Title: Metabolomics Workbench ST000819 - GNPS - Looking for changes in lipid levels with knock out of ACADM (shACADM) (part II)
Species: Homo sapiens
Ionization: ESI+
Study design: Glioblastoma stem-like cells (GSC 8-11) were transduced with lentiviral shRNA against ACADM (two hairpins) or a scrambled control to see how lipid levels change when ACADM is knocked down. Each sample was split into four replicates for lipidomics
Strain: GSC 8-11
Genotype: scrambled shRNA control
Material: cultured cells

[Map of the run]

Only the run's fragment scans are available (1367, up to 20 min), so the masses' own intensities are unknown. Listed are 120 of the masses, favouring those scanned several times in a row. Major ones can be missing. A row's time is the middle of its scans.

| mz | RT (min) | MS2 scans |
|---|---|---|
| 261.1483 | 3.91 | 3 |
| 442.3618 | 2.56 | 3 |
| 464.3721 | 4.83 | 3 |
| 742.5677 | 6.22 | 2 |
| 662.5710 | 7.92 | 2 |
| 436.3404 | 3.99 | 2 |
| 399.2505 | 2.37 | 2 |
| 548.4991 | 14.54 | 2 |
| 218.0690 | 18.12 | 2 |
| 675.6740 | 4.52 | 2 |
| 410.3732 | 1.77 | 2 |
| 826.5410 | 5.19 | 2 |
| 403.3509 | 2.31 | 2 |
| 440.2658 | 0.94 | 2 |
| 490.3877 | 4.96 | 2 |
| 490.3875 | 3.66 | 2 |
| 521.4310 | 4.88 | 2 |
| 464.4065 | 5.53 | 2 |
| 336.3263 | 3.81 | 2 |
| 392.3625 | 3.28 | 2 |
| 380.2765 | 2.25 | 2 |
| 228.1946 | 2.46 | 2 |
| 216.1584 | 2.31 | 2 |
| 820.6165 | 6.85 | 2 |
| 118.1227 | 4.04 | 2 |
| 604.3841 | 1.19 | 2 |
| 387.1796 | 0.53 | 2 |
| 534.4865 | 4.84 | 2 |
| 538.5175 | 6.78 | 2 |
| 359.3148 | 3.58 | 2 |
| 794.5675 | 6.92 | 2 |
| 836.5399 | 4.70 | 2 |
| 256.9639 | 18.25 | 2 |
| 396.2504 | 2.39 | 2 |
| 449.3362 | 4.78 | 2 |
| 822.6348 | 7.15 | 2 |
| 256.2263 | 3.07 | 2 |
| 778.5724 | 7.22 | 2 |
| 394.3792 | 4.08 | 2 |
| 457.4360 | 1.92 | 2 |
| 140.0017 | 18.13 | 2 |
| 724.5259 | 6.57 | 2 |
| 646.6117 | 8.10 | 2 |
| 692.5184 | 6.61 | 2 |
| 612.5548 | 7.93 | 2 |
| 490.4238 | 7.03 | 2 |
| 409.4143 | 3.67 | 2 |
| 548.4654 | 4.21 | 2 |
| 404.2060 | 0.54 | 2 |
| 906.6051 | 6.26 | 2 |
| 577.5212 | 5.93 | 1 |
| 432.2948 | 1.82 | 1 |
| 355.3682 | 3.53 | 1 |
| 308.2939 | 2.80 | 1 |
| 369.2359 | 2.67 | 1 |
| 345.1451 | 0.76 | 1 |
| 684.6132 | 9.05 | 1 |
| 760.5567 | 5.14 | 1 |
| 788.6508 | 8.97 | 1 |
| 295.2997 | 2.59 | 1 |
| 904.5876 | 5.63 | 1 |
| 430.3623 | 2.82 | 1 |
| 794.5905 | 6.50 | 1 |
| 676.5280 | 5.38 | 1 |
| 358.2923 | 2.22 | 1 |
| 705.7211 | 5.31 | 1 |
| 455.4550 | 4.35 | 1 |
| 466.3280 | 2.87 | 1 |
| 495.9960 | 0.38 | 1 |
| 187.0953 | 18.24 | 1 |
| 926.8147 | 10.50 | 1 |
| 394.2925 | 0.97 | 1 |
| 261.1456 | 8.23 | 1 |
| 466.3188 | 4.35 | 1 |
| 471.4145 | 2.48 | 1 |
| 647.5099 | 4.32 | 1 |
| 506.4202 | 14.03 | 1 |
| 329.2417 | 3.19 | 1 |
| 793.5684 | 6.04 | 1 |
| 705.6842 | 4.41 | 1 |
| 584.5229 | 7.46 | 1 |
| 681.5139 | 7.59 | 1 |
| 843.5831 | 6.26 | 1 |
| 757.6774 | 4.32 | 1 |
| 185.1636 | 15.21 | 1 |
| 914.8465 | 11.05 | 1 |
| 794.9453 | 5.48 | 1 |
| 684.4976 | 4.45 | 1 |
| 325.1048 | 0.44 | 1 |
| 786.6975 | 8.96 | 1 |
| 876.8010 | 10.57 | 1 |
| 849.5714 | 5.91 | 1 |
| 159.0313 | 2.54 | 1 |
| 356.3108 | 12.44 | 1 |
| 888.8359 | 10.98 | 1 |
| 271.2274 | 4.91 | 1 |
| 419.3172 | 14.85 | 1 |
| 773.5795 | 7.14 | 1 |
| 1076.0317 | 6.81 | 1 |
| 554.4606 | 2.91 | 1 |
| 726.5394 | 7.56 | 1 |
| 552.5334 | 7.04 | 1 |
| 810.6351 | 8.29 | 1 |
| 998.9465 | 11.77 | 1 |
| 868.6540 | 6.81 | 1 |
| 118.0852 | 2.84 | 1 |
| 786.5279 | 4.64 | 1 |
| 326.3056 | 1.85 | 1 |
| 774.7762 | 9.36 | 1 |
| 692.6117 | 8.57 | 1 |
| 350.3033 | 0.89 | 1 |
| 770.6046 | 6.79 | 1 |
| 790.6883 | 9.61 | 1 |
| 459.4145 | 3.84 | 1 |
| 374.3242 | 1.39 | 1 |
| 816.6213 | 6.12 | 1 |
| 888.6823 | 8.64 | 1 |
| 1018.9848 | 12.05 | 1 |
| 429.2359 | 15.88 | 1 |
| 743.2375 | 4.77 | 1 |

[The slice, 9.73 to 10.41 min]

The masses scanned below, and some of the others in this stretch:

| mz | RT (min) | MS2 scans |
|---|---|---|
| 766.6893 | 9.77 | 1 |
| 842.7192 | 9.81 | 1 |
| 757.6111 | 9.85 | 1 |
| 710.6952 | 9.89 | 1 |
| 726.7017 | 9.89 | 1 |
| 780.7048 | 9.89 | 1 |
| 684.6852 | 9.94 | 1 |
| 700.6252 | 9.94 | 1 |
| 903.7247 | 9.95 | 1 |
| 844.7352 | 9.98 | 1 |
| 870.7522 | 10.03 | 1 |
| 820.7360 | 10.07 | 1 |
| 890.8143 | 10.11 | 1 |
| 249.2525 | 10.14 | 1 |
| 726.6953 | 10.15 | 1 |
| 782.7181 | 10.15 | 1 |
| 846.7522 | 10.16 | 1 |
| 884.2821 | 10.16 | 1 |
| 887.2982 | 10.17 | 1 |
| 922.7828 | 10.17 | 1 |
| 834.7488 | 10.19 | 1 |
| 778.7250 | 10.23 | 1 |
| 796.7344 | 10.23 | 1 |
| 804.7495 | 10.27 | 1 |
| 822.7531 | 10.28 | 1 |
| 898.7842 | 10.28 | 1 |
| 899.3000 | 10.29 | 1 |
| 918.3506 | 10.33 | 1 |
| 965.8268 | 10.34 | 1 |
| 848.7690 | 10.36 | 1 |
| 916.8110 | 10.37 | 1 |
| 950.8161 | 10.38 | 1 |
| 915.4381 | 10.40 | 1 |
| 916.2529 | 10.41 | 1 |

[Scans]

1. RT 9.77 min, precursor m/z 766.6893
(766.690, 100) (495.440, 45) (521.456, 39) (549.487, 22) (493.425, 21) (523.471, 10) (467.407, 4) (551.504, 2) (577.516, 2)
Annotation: triacylglycerol; TG 44:1; C47H88O6; [M+NH4]+.
Annotated peaks:
- 467.407 = C29H55O4+
- 493.425 = C31H57O4+
- 495.440 = C31H59O4+
- 521.456 = C33H61O4+
- 523.471 = C33H63O4+
- 549.487 = C35H65O4+
- 551.504 = C35H67O4+
- 577.516 = C37H69O4+
- 766.690 = C47H92NO6+ (precursor)

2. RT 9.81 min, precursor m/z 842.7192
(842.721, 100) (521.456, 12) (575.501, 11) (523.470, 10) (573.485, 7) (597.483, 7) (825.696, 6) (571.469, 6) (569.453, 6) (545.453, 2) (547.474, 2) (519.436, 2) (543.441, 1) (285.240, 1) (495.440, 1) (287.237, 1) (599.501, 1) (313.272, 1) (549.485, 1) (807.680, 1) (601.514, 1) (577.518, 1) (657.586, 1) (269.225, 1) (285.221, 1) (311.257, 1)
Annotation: Level 3: TG 50:5 | C53H92O6 | [M+NH4]+. Only the total of carbons and double bonds is known.
Annotated peaks:
- 269.225 = C20H29+
- 285.221 = C20H29O+
- 287.237 = C20H31O+
- 311.257 = C19H35O3+
- 313.272 = C19H37O3+
- 495.440 = C31H59O4+
- 521.456 = C33H61O4+
- 523.470 = C33H63O4+
- 543.441 = C35H59O4+
- 545.453 = C35H61O4+
- 547.474 = C35H63O4+
- 549.485 = C35H65O4+
- 569.453 = C37H61O4+
- 571.469 = C37H63O4+
- 573.485 = C37H65O4+
- 575.501 = C37H67O4+
- 577.518 = C37H69O4+
- 599.501 = C39H67O4+
- 807.680 = C53H91O5+ (H2O + NH3 lost)
- 825.696 = C53H93O6+ (NH3 lost)
- 842.721 = C53H96NO6+ (precursor)

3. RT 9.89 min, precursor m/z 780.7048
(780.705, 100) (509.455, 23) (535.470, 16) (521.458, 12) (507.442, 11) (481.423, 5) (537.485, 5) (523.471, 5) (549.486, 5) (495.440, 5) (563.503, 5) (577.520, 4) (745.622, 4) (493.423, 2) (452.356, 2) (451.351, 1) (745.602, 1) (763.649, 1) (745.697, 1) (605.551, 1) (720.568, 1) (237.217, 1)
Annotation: Lipid: TG 45:1 (C48H90O6, [M+NH4]+).
Annotated peaks:
- 481.423 = C30H57O4+
- 493.423 = C31H57O4+
- 495.440 = C31H59O4+
- 507.442 = C32H59O4+
- 509.455 = C32H61O4+
- 521.458 = C33H61O4+
- 523.471 = C33H63O4+
- 535.470 = C34H63O4+
- 537.485 = C34H65O4+
- 549.486 = C35H65O4+
- 563.503 = C36H67O4+
- 577.520 = C37H69O4+
- 780.705 = C48H94NO6+ (precursor)

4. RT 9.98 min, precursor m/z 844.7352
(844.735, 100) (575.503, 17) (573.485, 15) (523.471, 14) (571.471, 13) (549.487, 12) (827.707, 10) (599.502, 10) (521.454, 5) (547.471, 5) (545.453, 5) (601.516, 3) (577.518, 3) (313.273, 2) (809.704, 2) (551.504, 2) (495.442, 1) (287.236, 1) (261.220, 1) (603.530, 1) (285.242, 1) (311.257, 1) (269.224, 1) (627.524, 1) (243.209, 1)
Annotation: Lipid: TG 50:4 (C53H94O6, [M+NH4]+).
Annotated peaks:
- 261.220 = C18H29O+
- 285.242 = C17H33O3+
- 287.236 = C20H31O+
- 311.257 = C19H35O3+
- 313.273 = C19H37O3+
- 495.442 = C31H59O4+
- 521.454 = C33H61O4+
- 523.471 = C33H63O4+
- 545.453 = C35H61O4+
- 547.471 = C35H63O4+
- 549.487 = C35H65O4+
- 551.504 = C35H67O4+
- 571.471 = C37H63O4+
- 573.485 = C37H65O4+
- 575.503 = C37H67O4+
- 577.518 = C37H69O4+
- 599.502 = C39H67O4+
- 601.516 = C39H69O4+
- 809.704 = C53H93O5+ (H2O + NH3 lost)
- 827.707 = C53H95O6+ (NH3 lost)
- 844.735 = C53H98NO6+ (precursor)

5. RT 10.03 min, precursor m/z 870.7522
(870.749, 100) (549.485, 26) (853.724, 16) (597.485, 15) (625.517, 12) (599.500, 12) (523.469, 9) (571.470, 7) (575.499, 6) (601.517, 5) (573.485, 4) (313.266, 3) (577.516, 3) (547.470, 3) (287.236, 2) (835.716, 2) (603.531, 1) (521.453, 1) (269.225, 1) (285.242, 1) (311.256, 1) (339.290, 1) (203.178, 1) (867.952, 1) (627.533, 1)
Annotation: triacylglycerol; TG 52:5; C55H96O6; [M+NH4]+.
Annotated peaks:
- 269.225 = C20H29+
- 285.242 = C17H33O3+
- 287.236 = C20H31O+
- 311.256 = C19H35O3+
- 521.453 = C33H61O4+
- 523.469 = C33H63O4+
- 547.470 = C35H63O4+
- 549.485 = C35H65O4+
- 571.470 = C37H63O4+
- 573.485 = C37H65O4+
- 577.516 = C37H69O4+
- 597.485 = C39H65O4+
- 599.500 = C39H67O4+
- 601.517 = C39H69O4+
- 603.531 = C39H71O4+
- 625.517 = C41H69O4+
- 835.716 = C55H95O5+ (H2O + NH3 lost)
- 853.724 = C55H97O6+ (NH3 lost)
- 870.749 = C55H100NO6+ (precursor)

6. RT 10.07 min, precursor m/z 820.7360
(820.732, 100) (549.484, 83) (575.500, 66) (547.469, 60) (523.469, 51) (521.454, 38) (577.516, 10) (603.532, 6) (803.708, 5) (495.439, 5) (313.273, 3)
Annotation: [M+NH4]+ of TG 48:2, C51H94O6 (rule-based lipid annotation).
Annotated peaks:
- 495.439 = C31H59O4+
- 521.454 = C33H61O4+
- 523.469 = C33H63O4+
- 547.469 = C35H63O4+
- 549.484 = C35H65O4+
- 575.500 = C37H67O4+
- 577.516 = C37H69O4+
- 603.532 = C39H71O4+
- 803.708 = C51H95O6+ (NH3 lost)
- 820.732 = C51H98NO6+ (precursor)

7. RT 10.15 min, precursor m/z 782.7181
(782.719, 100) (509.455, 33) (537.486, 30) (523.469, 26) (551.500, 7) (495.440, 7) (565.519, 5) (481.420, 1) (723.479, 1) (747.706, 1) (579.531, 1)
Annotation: [M+NH4]+ of TG 45:0, C48H92O6 (rule-based lipid annotation).
Annotated peaks:
- 495.440 = C31H59O4+
- 509.455 = C32H61O4+
- 523.469 = C33H63O4+
- 537.486 = C34H65O4+
- 551.500 = C35H67O4+
- 565.519 = C36H69O4+
- 782.719 = C48H96NO6+ (precursor)

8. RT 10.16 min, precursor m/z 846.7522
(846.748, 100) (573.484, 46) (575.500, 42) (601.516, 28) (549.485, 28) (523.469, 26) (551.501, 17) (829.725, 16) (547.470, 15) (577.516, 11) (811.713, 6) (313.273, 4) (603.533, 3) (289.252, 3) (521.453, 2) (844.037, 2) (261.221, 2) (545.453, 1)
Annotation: Level 3: TG 50:3 | C53H96O6 | [M+NH4]+.
Annotated peaks:
- 289.252 = C20H33O+
- 313.273 = C19H37O3+
- 521.453 = C33H61O4+
- 523.469 = C33H63O4+
- 547.470 = C35H63O4+
- 549.485 = C35H65O4+
- 551.501 = C35H67O4+
- 573.484 = C37H65O4+
- 575.500 = C37H67O4+
- 577.516 = C37H69O4+
- 601.516 = C39H69O4+
- 603.533 = C39H71O4+
- 811.713 = C53H95O5+ (H2O + NH3 lost)
- 829.725 = C53H97O6+ (NH3 lost)
- 846.748 = C53H100NO6+ (precursor)

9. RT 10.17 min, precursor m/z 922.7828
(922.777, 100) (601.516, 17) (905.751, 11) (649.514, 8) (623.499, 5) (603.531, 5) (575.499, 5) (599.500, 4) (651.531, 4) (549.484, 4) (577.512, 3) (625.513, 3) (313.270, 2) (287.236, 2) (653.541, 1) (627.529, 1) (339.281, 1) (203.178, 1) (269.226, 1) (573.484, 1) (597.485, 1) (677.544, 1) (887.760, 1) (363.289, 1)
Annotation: Level 3: TG 56:7 | C59H100O6 | [M+NH4]+.
Annotated peaks:
- 203.178 = C15H23+
- 269.226 = C20H29+
- 287.236 = C20H31O+
- 549.484 = C35H65O4+
- 573.484 = C37H65O4+
- 597.485 = C39H65O4+
- 599.500 = C39H67O4+
- 601.516 = C39H69O4+
- 603.531 = C39H71O4+
- 623.499 = C41H67O4+
- 651.531 = C43H71O4+
- 922.777 = C59H104NO6+ (precursor)

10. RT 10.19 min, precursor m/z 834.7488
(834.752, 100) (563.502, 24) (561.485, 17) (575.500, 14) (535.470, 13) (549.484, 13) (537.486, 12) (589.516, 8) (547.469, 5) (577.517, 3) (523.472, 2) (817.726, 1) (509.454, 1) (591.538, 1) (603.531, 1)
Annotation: Lipid: TG 49:2 (C52H96O6, [M+NH4]+).
Annotated peaks:
- 509.454 = C32H61O4+
- 523.472 = C33H63O4+
- 535.470 = C34H63O4+
- 537.486 = C34H65O4+
- 547.469 = C35H63O4+
- 549.484 = C35H65O4+
- 561.485 = C36H65O4+
- 563.502 = C36H67O4+
- 575.500 = C37H67O4+
- 577.517 = C37H69O4+
- 589.516 = C38H69O4+
- 817.726 = C52H97O6+ (NH3 lost)
- 834.752 = C52H100NO6+ (precursor)

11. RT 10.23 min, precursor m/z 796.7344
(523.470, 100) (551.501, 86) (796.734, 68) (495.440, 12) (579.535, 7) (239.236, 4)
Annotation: Lipid: TG 46:0 (C49H94O6, [M+NH4]+).
Annotated peaks:
- 495.440 = C31H59O4+
- 523.470 = C33H63O4+
- 551.501 = C35H67O4+
- 579.535 = C37H71O4+
- 796.734 = C49H98NO6+ (precursor)

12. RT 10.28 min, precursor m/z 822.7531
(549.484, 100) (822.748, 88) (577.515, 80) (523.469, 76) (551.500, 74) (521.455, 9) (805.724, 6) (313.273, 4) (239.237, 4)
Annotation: Lipid: TG 48:1 (C51H96O6, [M+NH4]+).
Annotated peaks:
- 313.273 = C19H37O3+
- 521.455 = C33H61O4+
- 523.469 = C33H63O4+
- 549.484 = C35H65O4+
- 551.500 = C35H67O4+
- 805.724 = C51H97O6+ (NH3 lost)
- 822.748 = C51H100NO6+ (precursor)

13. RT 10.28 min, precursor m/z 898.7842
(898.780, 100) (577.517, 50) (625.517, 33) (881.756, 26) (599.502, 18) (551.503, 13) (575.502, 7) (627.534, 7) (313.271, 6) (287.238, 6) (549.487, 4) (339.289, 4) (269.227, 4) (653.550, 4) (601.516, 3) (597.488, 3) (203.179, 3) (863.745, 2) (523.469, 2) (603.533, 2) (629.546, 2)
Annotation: Level 3: TG 54:5 | C57H100O6 | [M+NH4]+.
Annotated peaks:
- 203.179 = C15H23+
- 269.227 = C20H29+
- 287.238 = C20H31O+
- 339.289 = C21H39O3+
- 523.469 = C33H63O4+
- 549.487 = C35H65O4+
- 551.503 = C35H67O4+
- 575.502 = C37H67O4+
- 577.517 = C37H69O4+
- 597.488 = C39H65O4+
- 599.502 = C39H67O4+
- 601.516 = C39H69O4+
- 625.517 = C41H69O4+
- 627.534 = C41H71O4+
- 653.550 = C43H73O4+
- 863.745 = C57H99O5+ (H2O + NH3 lost)
- 881.756 = C57H101O6+ (NH3 lost)
- 898.780 = C57H104NO6+ (precursor)

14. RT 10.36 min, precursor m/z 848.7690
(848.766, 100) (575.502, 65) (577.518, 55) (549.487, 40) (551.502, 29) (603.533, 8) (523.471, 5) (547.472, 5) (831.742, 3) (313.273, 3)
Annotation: triacylglycerol; TG 50:2; C53H98O6; [M+NH4]+.
Annotated peaks:
- 313.273 = C19H37O3+
- 523.471 = C33H63O4+
- 547.472 = C35H63O4+
- 549.487 = C35H65O4+
- 551.502 = C35H67O4+
- 575.502 = C37H67O4+
- 577.518 = C37H69O4+
- 603.533 = C39H71O4+
- 831.742 = C53H99O6+ (NH3 lost)
- 848.766 = C53H102NO6+ (precursor)

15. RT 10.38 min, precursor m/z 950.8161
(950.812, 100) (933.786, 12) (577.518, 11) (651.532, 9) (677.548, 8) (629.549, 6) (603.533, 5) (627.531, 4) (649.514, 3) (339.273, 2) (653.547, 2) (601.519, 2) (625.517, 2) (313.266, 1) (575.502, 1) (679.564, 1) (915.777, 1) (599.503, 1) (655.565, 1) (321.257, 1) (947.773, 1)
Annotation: Lipid: TG 58:7 (C61H104O6, [M+NH4]+). Only the total of carbons and double bonds is known.
Annotated peaks:
- 321.257 = C24H33+
- 575.502 = C37H67O4+
- 577.518 = C37H69O4+
- 599.503 = C39H67O4+
- 601.519 = C39H69O4+
- 603.533 = C39H71O4+
- 625.517 = C41H69O4+
- 627.531 = C41H71O4+
- 629.549 = C41H73O4+
- 651.532 = C43H71O4+
- 653.547 = C43H73O4+
- 655.565 = C43H75O4+
- 677.548 = C45H73O4+
- 679.564 = C45H75O4+
- 915.777 = C61H103O5+ (H2O + NH3 lost)
- 933.786 = C61H105O6+ (NH3 lost)
- 950.812 = C61H108NO6+ (precursor)

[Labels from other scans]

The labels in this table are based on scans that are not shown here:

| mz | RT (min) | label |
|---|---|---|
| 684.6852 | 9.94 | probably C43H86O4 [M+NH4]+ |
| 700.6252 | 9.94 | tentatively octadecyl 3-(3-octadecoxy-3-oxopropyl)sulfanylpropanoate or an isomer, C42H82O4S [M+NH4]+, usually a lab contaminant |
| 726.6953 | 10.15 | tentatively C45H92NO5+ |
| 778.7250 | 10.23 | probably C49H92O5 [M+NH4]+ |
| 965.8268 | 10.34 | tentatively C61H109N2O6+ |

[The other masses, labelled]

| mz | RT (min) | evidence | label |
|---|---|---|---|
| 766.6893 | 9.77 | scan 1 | TG 44:1, C47H88O6 [M+NH4]+ |
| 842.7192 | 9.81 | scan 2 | TG 50:5, C53H92O6 [M+NH4]+ |
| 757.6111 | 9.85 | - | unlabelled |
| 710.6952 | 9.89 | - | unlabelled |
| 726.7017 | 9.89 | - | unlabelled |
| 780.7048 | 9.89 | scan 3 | TG 45:1, C48H90O6 [M+NH4]+ |
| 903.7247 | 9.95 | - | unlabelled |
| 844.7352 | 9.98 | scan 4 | TG 50:4, C53H94O6 [M+NH4]+ |
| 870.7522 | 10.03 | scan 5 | TG 52:5, C55H96O6 [M+NH4]+ |
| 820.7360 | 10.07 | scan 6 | TG 48:2, C51H94O6 [M+NH4]+ |
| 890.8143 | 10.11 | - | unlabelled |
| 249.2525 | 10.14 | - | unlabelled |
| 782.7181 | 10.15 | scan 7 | TG 45:0, C48H92O6 [M+NH4]+ |
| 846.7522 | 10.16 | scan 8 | TG 50:3, C53H96O6 [M+NH4]+ |
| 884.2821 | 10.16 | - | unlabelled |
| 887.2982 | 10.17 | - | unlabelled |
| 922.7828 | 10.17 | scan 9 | TG 56:7, C59H100O6 [M+NH4]+ |
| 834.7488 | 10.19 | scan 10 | TG 49:2, C52H96O6 [M+NH4]+ |
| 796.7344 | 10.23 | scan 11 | TG 46:0, C49H94O6 [M+NH4]+ |
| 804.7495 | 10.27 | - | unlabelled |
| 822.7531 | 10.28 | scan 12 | TG 48:1, C51H96O6 [M+NH4]+ |
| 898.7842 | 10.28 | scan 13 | TG 54:5, C57H100O6 [M+NH4]+ |
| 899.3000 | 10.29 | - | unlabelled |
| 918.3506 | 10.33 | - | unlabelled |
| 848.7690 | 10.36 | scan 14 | TG 50:2, C53H98O6 [M+NH4]+ |
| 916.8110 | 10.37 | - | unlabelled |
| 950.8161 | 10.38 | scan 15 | TG 58:7, C61H104O6 [M+NH4]+ |
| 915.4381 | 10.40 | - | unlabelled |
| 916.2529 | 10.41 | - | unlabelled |